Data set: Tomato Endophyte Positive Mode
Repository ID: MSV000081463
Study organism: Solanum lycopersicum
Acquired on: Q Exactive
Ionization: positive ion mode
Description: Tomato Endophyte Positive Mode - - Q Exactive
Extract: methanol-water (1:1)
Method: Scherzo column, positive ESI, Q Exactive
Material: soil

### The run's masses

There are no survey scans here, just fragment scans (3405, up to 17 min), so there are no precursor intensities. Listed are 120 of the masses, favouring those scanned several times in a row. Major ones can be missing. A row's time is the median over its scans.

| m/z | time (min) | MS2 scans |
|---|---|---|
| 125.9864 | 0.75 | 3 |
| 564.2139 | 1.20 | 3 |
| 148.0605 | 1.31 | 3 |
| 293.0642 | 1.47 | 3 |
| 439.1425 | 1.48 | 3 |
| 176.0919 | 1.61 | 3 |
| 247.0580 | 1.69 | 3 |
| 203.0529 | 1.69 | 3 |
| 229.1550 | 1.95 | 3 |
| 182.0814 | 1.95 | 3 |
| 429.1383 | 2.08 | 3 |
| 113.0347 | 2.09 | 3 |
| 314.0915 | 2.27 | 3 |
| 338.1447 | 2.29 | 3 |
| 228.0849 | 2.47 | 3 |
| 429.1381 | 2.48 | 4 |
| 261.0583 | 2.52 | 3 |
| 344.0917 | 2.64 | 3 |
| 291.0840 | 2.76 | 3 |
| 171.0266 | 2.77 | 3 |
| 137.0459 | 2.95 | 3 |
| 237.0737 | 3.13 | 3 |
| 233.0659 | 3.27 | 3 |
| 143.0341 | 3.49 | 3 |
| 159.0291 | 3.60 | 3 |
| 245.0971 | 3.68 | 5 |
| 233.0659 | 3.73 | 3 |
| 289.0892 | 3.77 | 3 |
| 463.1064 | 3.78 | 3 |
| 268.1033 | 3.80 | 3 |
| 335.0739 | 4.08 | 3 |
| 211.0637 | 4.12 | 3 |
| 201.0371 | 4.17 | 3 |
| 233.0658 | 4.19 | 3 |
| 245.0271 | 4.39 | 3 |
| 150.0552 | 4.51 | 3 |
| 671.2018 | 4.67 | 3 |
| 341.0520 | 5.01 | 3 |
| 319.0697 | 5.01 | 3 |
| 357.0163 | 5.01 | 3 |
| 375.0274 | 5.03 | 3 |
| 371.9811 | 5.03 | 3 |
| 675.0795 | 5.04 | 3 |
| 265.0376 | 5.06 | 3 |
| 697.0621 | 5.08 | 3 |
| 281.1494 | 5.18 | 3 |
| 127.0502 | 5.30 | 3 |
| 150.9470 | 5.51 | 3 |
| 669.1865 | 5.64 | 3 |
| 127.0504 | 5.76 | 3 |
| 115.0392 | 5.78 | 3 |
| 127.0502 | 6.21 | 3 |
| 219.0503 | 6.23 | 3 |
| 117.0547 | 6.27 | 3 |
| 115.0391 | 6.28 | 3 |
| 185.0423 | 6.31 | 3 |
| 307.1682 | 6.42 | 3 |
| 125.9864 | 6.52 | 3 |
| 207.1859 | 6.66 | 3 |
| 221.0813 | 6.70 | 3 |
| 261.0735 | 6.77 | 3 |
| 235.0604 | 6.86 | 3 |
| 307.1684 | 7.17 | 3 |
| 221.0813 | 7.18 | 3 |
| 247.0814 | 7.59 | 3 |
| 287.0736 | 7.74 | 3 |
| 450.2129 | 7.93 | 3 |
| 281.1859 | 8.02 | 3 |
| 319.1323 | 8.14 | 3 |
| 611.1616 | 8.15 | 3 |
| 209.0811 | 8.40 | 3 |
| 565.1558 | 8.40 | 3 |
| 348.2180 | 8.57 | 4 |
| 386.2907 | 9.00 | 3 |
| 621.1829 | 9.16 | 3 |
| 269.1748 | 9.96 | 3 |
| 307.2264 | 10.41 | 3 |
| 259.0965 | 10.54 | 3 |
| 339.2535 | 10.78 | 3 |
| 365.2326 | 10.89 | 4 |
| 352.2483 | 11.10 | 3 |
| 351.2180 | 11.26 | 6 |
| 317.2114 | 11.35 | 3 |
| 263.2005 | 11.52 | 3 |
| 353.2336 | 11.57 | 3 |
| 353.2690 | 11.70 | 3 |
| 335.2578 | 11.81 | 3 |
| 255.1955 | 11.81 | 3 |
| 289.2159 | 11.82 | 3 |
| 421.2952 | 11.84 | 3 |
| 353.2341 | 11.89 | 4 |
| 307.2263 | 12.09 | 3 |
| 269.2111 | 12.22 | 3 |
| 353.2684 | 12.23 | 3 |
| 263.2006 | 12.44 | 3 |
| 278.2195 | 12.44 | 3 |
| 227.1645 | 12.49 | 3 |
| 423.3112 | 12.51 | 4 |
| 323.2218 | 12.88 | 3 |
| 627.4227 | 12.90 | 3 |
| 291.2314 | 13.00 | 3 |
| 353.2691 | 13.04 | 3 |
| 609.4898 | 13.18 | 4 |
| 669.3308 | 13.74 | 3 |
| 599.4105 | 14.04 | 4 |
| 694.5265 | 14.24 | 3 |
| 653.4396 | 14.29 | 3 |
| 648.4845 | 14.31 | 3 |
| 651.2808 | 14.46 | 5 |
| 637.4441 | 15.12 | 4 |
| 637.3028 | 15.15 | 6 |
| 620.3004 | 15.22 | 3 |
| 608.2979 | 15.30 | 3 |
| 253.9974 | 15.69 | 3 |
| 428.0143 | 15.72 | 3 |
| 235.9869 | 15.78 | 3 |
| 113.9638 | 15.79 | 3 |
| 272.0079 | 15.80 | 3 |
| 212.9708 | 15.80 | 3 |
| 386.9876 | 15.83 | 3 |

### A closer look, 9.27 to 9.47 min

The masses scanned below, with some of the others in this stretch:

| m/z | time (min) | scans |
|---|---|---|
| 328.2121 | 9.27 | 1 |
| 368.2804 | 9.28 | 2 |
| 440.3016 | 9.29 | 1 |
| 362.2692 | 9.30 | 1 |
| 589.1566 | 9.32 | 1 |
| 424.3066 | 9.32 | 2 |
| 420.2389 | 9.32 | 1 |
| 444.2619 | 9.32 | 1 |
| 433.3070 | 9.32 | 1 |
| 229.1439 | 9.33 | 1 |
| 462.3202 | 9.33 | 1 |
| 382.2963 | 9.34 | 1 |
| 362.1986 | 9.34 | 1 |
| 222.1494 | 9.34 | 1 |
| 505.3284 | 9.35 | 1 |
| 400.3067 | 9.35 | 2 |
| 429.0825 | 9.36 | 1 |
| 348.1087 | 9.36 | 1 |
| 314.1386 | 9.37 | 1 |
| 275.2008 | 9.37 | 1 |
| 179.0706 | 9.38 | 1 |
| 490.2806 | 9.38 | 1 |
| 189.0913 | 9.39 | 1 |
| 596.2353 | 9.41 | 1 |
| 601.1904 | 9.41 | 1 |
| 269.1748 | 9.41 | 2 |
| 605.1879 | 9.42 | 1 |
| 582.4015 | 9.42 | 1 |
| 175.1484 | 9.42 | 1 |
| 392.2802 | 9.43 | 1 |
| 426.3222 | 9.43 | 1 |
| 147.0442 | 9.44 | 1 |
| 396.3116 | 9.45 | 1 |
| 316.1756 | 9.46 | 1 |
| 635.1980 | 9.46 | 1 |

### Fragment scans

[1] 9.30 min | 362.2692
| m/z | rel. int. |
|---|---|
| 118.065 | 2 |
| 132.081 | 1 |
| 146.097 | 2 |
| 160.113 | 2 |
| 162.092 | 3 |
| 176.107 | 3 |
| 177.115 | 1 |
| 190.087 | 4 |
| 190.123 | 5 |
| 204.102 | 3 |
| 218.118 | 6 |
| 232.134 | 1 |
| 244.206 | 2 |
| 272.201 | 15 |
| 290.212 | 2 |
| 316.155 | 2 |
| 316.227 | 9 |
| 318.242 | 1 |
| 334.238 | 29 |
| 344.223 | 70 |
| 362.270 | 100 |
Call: Ion formula C22H36NO3+; adduct and structure open.

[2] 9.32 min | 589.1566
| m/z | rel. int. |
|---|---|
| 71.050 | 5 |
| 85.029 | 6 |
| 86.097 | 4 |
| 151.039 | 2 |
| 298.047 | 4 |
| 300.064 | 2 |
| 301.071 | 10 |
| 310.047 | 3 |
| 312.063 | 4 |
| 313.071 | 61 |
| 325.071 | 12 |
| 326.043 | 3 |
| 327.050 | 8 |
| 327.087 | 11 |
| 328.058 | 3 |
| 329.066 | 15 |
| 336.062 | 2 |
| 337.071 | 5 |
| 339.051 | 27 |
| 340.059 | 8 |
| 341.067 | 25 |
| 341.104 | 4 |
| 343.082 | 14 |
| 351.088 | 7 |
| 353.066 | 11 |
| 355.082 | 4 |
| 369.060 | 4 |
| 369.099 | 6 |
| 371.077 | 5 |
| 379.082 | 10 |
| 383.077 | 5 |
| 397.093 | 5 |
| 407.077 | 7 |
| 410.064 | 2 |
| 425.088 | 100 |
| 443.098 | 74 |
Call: Ion C28H29O14+, likely [M+H]+ of C28H28O14; structure open. Class: Flavonoids.
Fragment ions: m/z 71.050 C4H7O+; m/z 85.029 C4H5O2+; m/z 301.071 C16H13O6+; m/z 313.071 C17H13O6+; m/z 325.071 C18H13O6+; m/z 327.050 C17H11O7+; m/z 327.087 C18H15O6+; m/z 329.066 C17H13O7+; m/z 337.071 C19H13O6+; m/z 339.051 C18H11O7+; m/z 341.067 C18H13O7+; m/z 343.082 C18H15O7+; m/z 351.088 C20H15O6+; m/z 353.066 C19H13O7+; m/z 355.082 C19H15O7+; m/z 369.060 C19H13O8+; m/z 369.099 C20H17O7+; m/z 371.077 C19H15O8+; m/z 379.082 C21H15O7+; m/z 383.077 C20H15O8+; m/z 397.093 C21H17O8+ loss of C7H12O6; m/z 407.077 C22H15O8+ loss of C6H14O6; m/z 425.088 C22H17O9+ loss of C6H12O5; m/z 443.098 C22H19O10+ loss of C6H10O4

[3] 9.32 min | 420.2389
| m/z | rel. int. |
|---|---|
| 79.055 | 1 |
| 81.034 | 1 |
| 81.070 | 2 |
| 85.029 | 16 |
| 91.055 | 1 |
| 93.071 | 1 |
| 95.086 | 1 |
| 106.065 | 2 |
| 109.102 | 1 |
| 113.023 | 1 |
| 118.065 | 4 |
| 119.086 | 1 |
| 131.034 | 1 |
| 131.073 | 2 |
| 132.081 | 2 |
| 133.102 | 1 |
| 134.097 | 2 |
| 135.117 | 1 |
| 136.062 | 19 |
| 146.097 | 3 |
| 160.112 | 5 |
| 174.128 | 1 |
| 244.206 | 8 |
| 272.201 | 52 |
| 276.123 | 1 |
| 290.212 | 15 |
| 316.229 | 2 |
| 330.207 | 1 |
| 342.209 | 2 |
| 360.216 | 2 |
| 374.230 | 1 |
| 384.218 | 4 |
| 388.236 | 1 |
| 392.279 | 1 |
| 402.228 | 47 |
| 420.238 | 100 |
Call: Ion formula probably C23H34NO6+.
Fragment ions: m/z 85.029 C4H5O2+; m/z 106.065 C7H8N+; m/z 118.065 C8H8N+; m/z 146.097 C10H12N+; m/z 160.112 C11H14N+; m/z 244.206 C17H26N+ loss of C6H8O6; m/z 272.201 C18H26NO+ loss of C5H8O5; m/z 290.212 C18H28NO2+ loss of C5H6O4; m/z 384.218 C23H30NO4+ loss of 2 H2O; m/z 402.228 C23H32NO5+ loss of H2O; m/z 420.238 C23H34NO6+ precursor

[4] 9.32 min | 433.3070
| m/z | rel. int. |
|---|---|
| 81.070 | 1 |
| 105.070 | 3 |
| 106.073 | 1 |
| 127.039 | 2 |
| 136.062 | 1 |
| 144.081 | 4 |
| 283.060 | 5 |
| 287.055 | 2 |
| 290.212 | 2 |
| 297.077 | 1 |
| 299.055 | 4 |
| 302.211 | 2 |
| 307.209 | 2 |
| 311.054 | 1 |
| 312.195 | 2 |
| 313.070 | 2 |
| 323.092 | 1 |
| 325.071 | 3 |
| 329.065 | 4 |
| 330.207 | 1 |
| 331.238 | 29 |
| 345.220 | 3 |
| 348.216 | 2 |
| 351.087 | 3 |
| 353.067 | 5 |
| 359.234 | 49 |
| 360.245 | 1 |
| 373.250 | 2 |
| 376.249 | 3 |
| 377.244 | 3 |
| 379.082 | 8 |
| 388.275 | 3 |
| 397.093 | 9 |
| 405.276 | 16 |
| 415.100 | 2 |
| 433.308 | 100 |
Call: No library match. Candidate ion formulas, none certain: C25H41N2O4+, score 0.17. Mass differences fit C2H4 to 405.276. Low-mass fragments fit 144.081 C10H10N+, 105.070 C8H9+.

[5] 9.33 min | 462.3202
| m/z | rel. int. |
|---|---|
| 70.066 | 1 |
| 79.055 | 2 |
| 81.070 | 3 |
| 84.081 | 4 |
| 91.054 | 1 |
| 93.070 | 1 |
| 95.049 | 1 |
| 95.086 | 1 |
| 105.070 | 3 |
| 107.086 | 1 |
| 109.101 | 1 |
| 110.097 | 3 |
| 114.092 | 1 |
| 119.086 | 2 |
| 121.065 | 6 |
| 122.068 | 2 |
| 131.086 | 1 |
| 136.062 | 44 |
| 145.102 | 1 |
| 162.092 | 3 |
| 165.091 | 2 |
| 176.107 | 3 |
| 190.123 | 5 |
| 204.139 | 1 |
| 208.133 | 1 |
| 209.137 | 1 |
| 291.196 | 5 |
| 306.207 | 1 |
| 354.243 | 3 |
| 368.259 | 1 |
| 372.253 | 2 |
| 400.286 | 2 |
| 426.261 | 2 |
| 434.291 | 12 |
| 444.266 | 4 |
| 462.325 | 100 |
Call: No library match. No formula scored well. Low-mass fragments fit 136.062 C5H6N5+, 121.065 C8H9O+, 110.097 C7H12N+, 105.070 C8H9+, 84.081 C5H10N+, 81.070 C6H9+.

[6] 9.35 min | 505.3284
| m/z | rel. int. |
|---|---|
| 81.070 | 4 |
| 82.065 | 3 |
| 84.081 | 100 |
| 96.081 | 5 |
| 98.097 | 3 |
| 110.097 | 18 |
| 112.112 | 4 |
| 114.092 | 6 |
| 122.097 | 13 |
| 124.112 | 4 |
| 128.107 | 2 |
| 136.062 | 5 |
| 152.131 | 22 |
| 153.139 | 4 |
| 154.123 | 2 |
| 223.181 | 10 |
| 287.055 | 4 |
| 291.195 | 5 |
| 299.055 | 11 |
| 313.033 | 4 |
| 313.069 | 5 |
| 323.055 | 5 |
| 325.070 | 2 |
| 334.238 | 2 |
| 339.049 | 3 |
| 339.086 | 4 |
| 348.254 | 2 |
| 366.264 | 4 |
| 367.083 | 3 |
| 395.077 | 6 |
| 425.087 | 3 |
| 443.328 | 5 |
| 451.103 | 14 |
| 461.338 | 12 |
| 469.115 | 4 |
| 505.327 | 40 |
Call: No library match. No formula scored well. Mass differences fit CO2 to 461.338. Low-mass fragments fit 122.097 C8H12N+, 114.092 C6H12NO+, 110.097 C7H12N+, 84.081 C5H10N+.

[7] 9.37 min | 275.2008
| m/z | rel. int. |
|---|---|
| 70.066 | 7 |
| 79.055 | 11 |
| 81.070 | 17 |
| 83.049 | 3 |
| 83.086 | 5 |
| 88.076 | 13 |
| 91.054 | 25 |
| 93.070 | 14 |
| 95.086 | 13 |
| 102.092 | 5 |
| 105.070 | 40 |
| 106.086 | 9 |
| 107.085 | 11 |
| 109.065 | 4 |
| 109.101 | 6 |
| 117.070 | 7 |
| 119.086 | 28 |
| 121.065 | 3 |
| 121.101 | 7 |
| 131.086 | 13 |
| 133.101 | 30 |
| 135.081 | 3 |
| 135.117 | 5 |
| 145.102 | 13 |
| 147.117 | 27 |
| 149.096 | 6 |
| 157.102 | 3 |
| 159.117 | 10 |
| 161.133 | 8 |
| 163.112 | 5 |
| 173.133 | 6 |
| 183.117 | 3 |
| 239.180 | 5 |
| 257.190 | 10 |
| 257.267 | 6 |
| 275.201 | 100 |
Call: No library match. No formula scored well. Mass differences fit H2O to 257.190, 2 H2O to 239.180. Low-mass fragments fit 173.133 C13H17+, 163.112 C11H15O+, 161.133 C12H17+, 159.117 C12H15+, 157.102 C12H13+, 149.096 C10H13O+, 147.117 C11H15+, 145.102 C11H13+, 135.117 C10H15+, 135.081 C9H11O+, 133.101 C10H13+, 131.086 C10H11+, 121.101 C9H13+, 121.065 C8H9O+, 119.086 C9H11+, 117.070 C9H9+, 109.101 C8H13+, 109.065 C7H9O+, 107.085 C8H11+, 105.070 C8H9+, 95.086 C7H11+, 93.070 C7H9+, 91.054 C7H7+, 83.086 C6H11+, 83.049 C5H7O+, 81.070 C6H9+, 79.055 C6H7+, 70.066 C4H8N+.

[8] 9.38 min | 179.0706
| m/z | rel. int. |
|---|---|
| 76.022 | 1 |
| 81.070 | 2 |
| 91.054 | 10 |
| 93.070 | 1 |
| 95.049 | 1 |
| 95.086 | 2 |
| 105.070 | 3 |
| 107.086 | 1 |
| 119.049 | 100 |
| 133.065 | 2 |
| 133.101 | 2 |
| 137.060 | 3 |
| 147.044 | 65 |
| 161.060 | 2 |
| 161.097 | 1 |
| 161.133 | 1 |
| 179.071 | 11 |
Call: [M+H]+ of C10H10O3; probably Methyl 4-hydroxycinnamate, COC(=O)C=Cc1ccc(O)cc1 or a near isomer. Class: Cinnamic acids and derivatives.
Fragment ions: m/z 91.054 C7H7+ loss of C3H4O3; m/z 119.049 C8H7O+ loss of C2H4O2; m/z 147.044 C9H7O2+ loss of CH4O; m/z 179.071 C10H11O3+ precursor
Ranked candidates for C10H10O3 [M+H]+: Methyl 4-hydroxycinnamate, COC(=O)C=Cc1ccc(O)cc1 (0.32); methyl (2E)-3-(3-hydroxyphenyl)acrylate, COC(=O)C=Cc1cccc(O)c1 (0.04); none of these (0.64)

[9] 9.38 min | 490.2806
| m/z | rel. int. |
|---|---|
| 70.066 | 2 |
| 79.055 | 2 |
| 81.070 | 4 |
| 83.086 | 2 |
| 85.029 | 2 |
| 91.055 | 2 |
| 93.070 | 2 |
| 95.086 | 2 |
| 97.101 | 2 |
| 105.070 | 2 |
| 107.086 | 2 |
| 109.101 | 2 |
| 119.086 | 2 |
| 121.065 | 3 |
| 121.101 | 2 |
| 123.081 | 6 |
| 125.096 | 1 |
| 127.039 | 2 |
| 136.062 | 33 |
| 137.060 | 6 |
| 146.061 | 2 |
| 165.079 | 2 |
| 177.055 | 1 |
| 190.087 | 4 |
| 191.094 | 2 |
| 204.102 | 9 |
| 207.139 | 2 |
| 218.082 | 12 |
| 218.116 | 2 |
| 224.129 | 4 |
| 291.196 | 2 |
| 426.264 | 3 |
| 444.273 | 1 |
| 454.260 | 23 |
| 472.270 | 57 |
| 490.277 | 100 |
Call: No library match. Candidate ion formulas, none certain: C28H36N5O3+, score 0.18. Mass differences fit H2O to 472.270, 2 H2O to 454.260. Low-mass fragments fit 136.062 C5H6N5+, 123.081 C8H11O+, 121.065 C8H9O+, 81.070 C6H9+.

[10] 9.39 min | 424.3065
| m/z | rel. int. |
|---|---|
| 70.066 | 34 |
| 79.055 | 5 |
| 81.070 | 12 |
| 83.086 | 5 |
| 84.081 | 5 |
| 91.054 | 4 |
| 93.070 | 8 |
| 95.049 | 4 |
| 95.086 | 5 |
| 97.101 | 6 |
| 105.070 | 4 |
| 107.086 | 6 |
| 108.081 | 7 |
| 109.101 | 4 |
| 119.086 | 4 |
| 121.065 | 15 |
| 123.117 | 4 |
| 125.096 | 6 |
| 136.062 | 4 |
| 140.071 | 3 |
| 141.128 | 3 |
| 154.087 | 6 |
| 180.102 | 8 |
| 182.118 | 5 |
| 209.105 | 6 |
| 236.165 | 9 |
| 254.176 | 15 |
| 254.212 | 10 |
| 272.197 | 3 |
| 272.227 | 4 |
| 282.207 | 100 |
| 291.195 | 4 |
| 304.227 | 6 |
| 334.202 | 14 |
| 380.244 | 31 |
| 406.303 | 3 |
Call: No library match. Candidate ion formulas, none certain: C24H42NO5+, score 0.90. Assuming C24H42NO5+: fragment formulas: 380.244 C21H34NO5+, 304.227 C19H30NO2+, 282.207 C16H28NO3+, 254.212 C15H28NO2+, 254.176 C14H24NO3+, 236.165 C14H22NO2+, 182.118 C10H16NO2+, 180.102 C10H14NO2+, 154.087 C8H12NO2+, 125.096 C8H13O+, 123.117 C9H15+, 121.065 C8H9O+, 119.086 C9H11+, 107.086 C8H11+, 105.070 C8H9+, 97.101 C7H13+, 95.086 C7H11+, 93.070 C7H9+, 91.054 C7H7+, 83.086 C6H11+, 81.070 C6H9+, 79.055 C6H7+.

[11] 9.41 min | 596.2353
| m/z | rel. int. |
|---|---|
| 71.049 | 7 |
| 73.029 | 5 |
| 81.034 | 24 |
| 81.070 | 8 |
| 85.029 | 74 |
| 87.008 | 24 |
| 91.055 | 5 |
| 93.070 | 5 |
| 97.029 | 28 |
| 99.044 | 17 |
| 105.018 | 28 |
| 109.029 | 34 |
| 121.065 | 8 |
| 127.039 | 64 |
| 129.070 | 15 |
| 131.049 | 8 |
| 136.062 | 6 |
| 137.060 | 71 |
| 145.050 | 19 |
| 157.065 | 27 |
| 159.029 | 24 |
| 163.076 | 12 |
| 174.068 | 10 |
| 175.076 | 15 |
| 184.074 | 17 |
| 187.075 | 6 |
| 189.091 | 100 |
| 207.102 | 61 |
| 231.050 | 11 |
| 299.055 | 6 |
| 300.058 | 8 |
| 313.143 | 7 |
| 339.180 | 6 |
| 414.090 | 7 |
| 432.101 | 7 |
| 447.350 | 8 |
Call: Ion C28H38NO13+, likely [M+NH4]+ of C28H34O13; structure open.
Fragment ions: m/z 71.049 C4H7O+; m/z 73.029 C3H5O2+; m/z 81.034 C5H5O+; m/z 81.070 C6H9+; m/z 85.029 C4H5O2+; m/z 87.008 C3H3O3+; m/z 91.055 C7H7+; m/z 93.070 C7H9+; m/z 97.029 C5H5O2+; m/z 99.044 C5H7O2+; m/z 105.018 C3H5O4+; m/z 109.029 C6H5O2+; m/z 121.065 C8H9O+; m/z 127.039 C6H7O3+; m/z 129.070 C10H9+; m/z 131.049 C9H7O+; m/z 137.060 C8H9O2+; m/z 145.050 C6H9O4+; m/z 157.065 C11H9O+; m/z 159.029 C6H7O5+; m/z 163.076 C10H11O2+; m/z 174.068 C11H10O2+•; m/z 175.076 C11H11O2+; m/z 187.075 C12H11O2+; m/z 189.091 C12H13O2+; m/z 207.102 C12H15O3+; m/z 231.050 C9H11O7+; m/z 299.055 C16H11O6+; m/z 313.143 C19H21O4+; m/z 339.180 C18H27O6+

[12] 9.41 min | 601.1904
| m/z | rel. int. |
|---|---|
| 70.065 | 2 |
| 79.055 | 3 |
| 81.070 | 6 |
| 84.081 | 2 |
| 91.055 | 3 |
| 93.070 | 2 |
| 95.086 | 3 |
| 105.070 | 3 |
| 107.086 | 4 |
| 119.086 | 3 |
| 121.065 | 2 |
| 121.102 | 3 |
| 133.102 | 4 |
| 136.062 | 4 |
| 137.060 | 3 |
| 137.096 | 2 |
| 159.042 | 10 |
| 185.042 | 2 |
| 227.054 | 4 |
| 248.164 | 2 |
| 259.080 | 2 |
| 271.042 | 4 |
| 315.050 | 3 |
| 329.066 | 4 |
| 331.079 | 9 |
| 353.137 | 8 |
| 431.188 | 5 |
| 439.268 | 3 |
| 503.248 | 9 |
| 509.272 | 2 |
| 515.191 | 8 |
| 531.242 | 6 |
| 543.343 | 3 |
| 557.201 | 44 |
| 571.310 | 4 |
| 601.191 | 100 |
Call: Comes out with scan 11, and together they fit one molecule, C28H34O13, as [M+NH4]+ there and [M+Na]+ here. So this ion is probably C28H34NaO13+.
Fragment ions: m/z 79.055 C6H7+; m/z 81.070 C6H9+; m/z 91.055 C7H7+; m/z 93.070 C7H9+; m/z 95.086 C7H11+; m/z 105.070 C8H9+; m/z 107.086 C8H11+; m/z 119.086 C9H11+; m/z 121.065 C8H9O+; m/z 121.102 C9H13+; m/z 133.102 C10H13+; m/z 137.060 C8H9O2+; m/z 137.096 C9H13O+; m/z 159.042 C8H8NaO2+; m/z 185.042 C6H10NaO5+; m/z 227.054 C8H12NaO6+; m/z 259.080 C9H16NaO7+; m/z 271.042 C9H12NaO8+; m/z 315.050 C16H11O7+; m/z 329.066 C17H13O7+; m/z 331.079 C15H16NaO7+; m/z 353.137 C19H22NaO5+; m/z 557.201 C27H34NaO11+ loss of CO2; m/z 601.191 C28H34NaO13+ precursor

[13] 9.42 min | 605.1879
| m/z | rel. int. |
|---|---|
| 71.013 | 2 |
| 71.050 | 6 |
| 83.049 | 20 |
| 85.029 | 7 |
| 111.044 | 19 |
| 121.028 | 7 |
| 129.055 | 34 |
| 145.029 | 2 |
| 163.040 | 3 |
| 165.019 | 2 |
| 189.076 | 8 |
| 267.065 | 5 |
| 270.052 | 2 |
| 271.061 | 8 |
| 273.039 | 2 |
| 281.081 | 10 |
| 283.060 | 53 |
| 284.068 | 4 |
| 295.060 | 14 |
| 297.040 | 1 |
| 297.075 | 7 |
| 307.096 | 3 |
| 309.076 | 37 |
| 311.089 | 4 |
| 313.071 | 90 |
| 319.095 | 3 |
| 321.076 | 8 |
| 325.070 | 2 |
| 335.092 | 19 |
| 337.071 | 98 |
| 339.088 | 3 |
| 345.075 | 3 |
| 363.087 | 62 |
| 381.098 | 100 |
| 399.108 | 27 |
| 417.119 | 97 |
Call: Ion C29H33O14+, likely [M+H]+ of C29H32O14; structure open. Class: Flavonoids.
Fragment ions: m/z 71.050 C4H7O+; m/z 83.049 C5H7O+; m/z 85.029 C4H5O2+; m/z 111.044 C6H7O2+; m/z 121.028 C7H5O2+; m/z 129.055 C6H9O3+; m/z 189.076 C8H13O5+; m/z 267.065 C16H11O4+; m/z 271.061 C15H11O5+; m/z 281.081 C17H13O4+; m/z 283.060 C16H11O5+; m/z 295.060 C17H11O5+; m/z 297.075 C17H13O5+; m/z 309.076 C18H13O5+; m/z 313.071 C17H13O6+; m/z 321.076 C19H13O5+; m/z 335.092 C20H15O5+; m/z 337.071 C19H13O6+; m/z 363.087 C21H15O6+; m/z 381.098 C21H17O7+; m/z 399.108 C21H19O8+; m/z 417.119 C21H21O9+ loss of C8H12O5

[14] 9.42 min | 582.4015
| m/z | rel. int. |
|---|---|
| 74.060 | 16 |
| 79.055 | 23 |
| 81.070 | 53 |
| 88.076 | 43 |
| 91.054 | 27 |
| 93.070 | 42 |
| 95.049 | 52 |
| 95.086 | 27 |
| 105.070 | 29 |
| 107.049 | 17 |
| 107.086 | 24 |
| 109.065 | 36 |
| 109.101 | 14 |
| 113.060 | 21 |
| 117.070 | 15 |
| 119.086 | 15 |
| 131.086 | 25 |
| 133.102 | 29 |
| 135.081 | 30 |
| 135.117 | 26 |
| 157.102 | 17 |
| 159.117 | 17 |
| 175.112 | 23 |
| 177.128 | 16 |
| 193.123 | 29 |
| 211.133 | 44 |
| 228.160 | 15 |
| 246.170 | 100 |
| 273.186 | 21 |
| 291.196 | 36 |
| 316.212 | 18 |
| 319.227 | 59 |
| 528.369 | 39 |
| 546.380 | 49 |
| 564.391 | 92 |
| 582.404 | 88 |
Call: Ion formula C32H56NO8+; adduct and structure open.
Fragment ions: m/z 74.060 C3H8NO+; m/z 79.055 C6H7+; m/z 81.070 C6H9+; m/z 88.076 C4H10NO+; m/z 91.054 C7H7+; m/z 93.070 C7H9+; m/z 95.049 C6H7O+; m/z 95.086 C7H11+; m/z 105.070 C8H9+; m/z 107.049 C7H7O+; m/z 107.086 C8H11+; m/z 109.065 C7H9O+; m/z 109.101 C8H13+; m/z 113.060 C6H9O2+; m/z 117.070 C9H9+; m/z 119.086 C9H11+; m/z 131.086 C10H11+; m/z 133.102 C10H13+; m/z 135.081 C9H11O+; m/z 135.117 C10H15+; m/z 157.102 C12H13+; m/z 159.117 C12H15+; m/z 175.112 C12H15O+; m/z 177.128 C12H17O+; m/z 193.123 C12H17O2+; m/z 211.133 C12H19O3+; m/z 228.160 C12H22NO3+; m/z 246.170 C12H24NO4+; m/z 273.186 C18H25O2+; m/z 291.196 C18H27O3+; m/z 316.212 C16H30NO5+; m/z 319.227 C20H31O3+; m/z 528.369 C32H50NO5+ loss of 3 H2O; m/z 546.380 C32H52NO6+ loss of 2 H2O; m/z 564.391 C32H54NO7+ loss of H2O; m/z 582.404 C32H56NO8+ precursor

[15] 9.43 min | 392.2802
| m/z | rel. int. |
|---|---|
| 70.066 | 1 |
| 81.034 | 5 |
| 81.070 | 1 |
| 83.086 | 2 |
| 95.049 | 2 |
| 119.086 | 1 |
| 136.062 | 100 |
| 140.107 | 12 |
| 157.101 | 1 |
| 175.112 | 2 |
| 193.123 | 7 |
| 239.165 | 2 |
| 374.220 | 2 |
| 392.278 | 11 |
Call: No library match. No formula scored well. Low-mass fragments fit 140.107 C8H14NO+, 136.062 C5H6N5+.

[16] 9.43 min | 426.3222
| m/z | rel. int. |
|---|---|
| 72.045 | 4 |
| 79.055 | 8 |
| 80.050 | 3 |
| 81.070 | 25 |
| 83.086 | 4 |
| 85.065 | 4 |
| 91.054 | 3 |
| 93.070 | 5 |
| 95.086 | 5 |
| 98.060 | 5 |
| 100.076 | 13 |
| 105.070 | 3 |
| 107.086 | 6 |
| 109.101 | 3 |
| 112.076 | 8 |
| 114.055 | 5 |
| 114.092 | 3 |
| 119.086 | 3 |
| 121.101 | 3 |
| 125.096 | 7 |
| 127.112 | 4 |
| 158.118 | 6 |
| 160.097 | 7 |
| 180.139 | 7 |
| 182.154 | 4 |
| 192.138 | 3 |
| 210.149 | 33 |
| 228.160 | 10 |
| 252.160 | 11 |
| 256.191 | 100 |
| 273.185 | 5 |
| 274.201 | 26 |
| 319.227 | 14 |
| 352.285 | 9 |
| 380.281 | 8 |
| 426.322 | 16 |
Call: Ion formula probably C24H44NO5+.
Fragment ions: m/z 72.045 C3H6NO+; m/z 79.055 C6H7+; m/z 81.070 C6H9+; m/z 93.070 C7H9+; m/z 95.086 C7H11+; m/z 98.060 C5H8NO+; m/z 100.076 C5H10NO+; m/z 107.086 C8H11+; m/z 112.076 C6H10NO+; m/z 114.055 C5H8NO2+; m/z 125.096 C8H13O+; m/z 158.118 C8H16NO2+; m/z 160.097 C7H14NO3+; m/z 180.139 C11H18NO+; m/z 210.149 C12H20NO2+; m/z 228.160 C12H22NO3+ loss of C12H22O2; m/z 252.160 C14H22NO3+ loss of C10H22O2; m/z 256.191 C14H26NO3+ loss of C10H18O2; m/z 274.201 C14H28NO4+ loss of C10H16O; m/z 352.285 C21H38NO3+ loss of C3H6O2; m/z 380.281 C22H38NO4+ loss of C2H6O; m/z 426.322 C24H44NO5+ precursor

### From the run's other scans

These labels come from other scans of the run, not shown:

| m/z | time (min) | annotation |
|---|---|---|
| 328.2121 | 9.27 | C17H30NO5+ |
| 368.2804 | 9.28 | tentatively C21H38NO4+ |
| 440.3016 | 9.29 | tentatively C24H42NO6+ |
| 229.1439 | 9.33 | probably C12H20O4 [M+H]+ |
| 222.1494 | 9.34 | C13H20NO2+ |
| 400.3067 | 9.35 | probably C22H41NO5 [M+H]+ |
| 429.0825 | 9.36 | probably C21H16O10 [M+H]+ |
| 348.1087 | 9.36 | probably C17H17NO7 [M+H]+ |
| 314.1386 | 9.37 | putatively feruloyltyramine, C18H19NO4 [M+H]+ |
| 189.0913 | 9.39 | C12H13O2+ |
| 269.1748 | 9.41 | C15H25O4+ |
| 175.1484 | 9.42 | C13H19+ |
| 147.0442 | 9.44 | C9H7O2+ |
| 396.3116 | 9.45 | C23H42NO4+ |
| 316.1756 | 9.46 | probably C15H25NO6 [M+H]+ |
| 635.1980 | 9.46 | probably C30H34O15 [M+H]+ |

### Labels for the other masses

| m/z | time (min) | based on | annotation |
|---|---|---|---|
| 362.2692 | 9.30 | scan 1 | probably C22H36NO3+ |
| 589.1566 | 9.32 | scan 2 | probably C28H28O14 [M+H]+ |
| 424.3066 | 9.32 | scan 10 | unlabelled |
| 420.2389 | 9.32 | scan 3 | tentatively C23H34NO6+ |
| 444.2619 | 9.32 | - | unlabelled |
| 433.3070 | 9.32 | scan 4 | unlabelled |
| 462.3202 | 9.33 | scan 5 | unlabelled |
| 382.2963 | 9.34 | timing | probably [M+H-H2O]+ of the molecule that gives 400.3067 (C22H41NO5) |
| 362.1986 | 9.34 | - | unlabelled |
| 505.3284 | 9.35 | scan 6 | unlabelled |
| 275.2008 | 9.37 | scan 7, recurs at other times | unlabelled (perhaps background, or a peak's tail) |
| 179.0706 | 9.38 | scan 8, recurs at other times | likely Methyl 4-hydroxycinnamate or an isomer, C10H10O3 [M+H]+ (perhaps background, or a peak's tail) |
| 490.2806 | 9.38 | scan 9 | unlabelled |
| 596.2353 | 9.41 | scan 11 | probably C28H34O13 [M+NH4]+ |
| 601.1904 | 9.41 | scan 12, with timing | probably [M+Na]+ of the molecule that gives 596.2353 (C28H34O13) |
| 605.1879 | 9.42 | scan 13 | probably C29H32O14 [M+H]+ |
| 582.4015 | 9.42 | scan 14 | C32H56NO8+ |
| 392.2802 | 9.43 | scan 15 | unlabelled |
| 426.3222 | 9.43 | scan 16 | tentatively C24H44NO5+ |

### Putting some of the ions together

- At 9.35 min, 2 masses probably come from one molecule, C22H41NO5: 400.3067 [M+H]+ and 382.2963 [M+H-H2O]+.
- At 9.41 min, 2 masses probably come from one molecule, C28H34O13: 596.2353 [M+NH4]+ and 601.1904 [M+Na]+.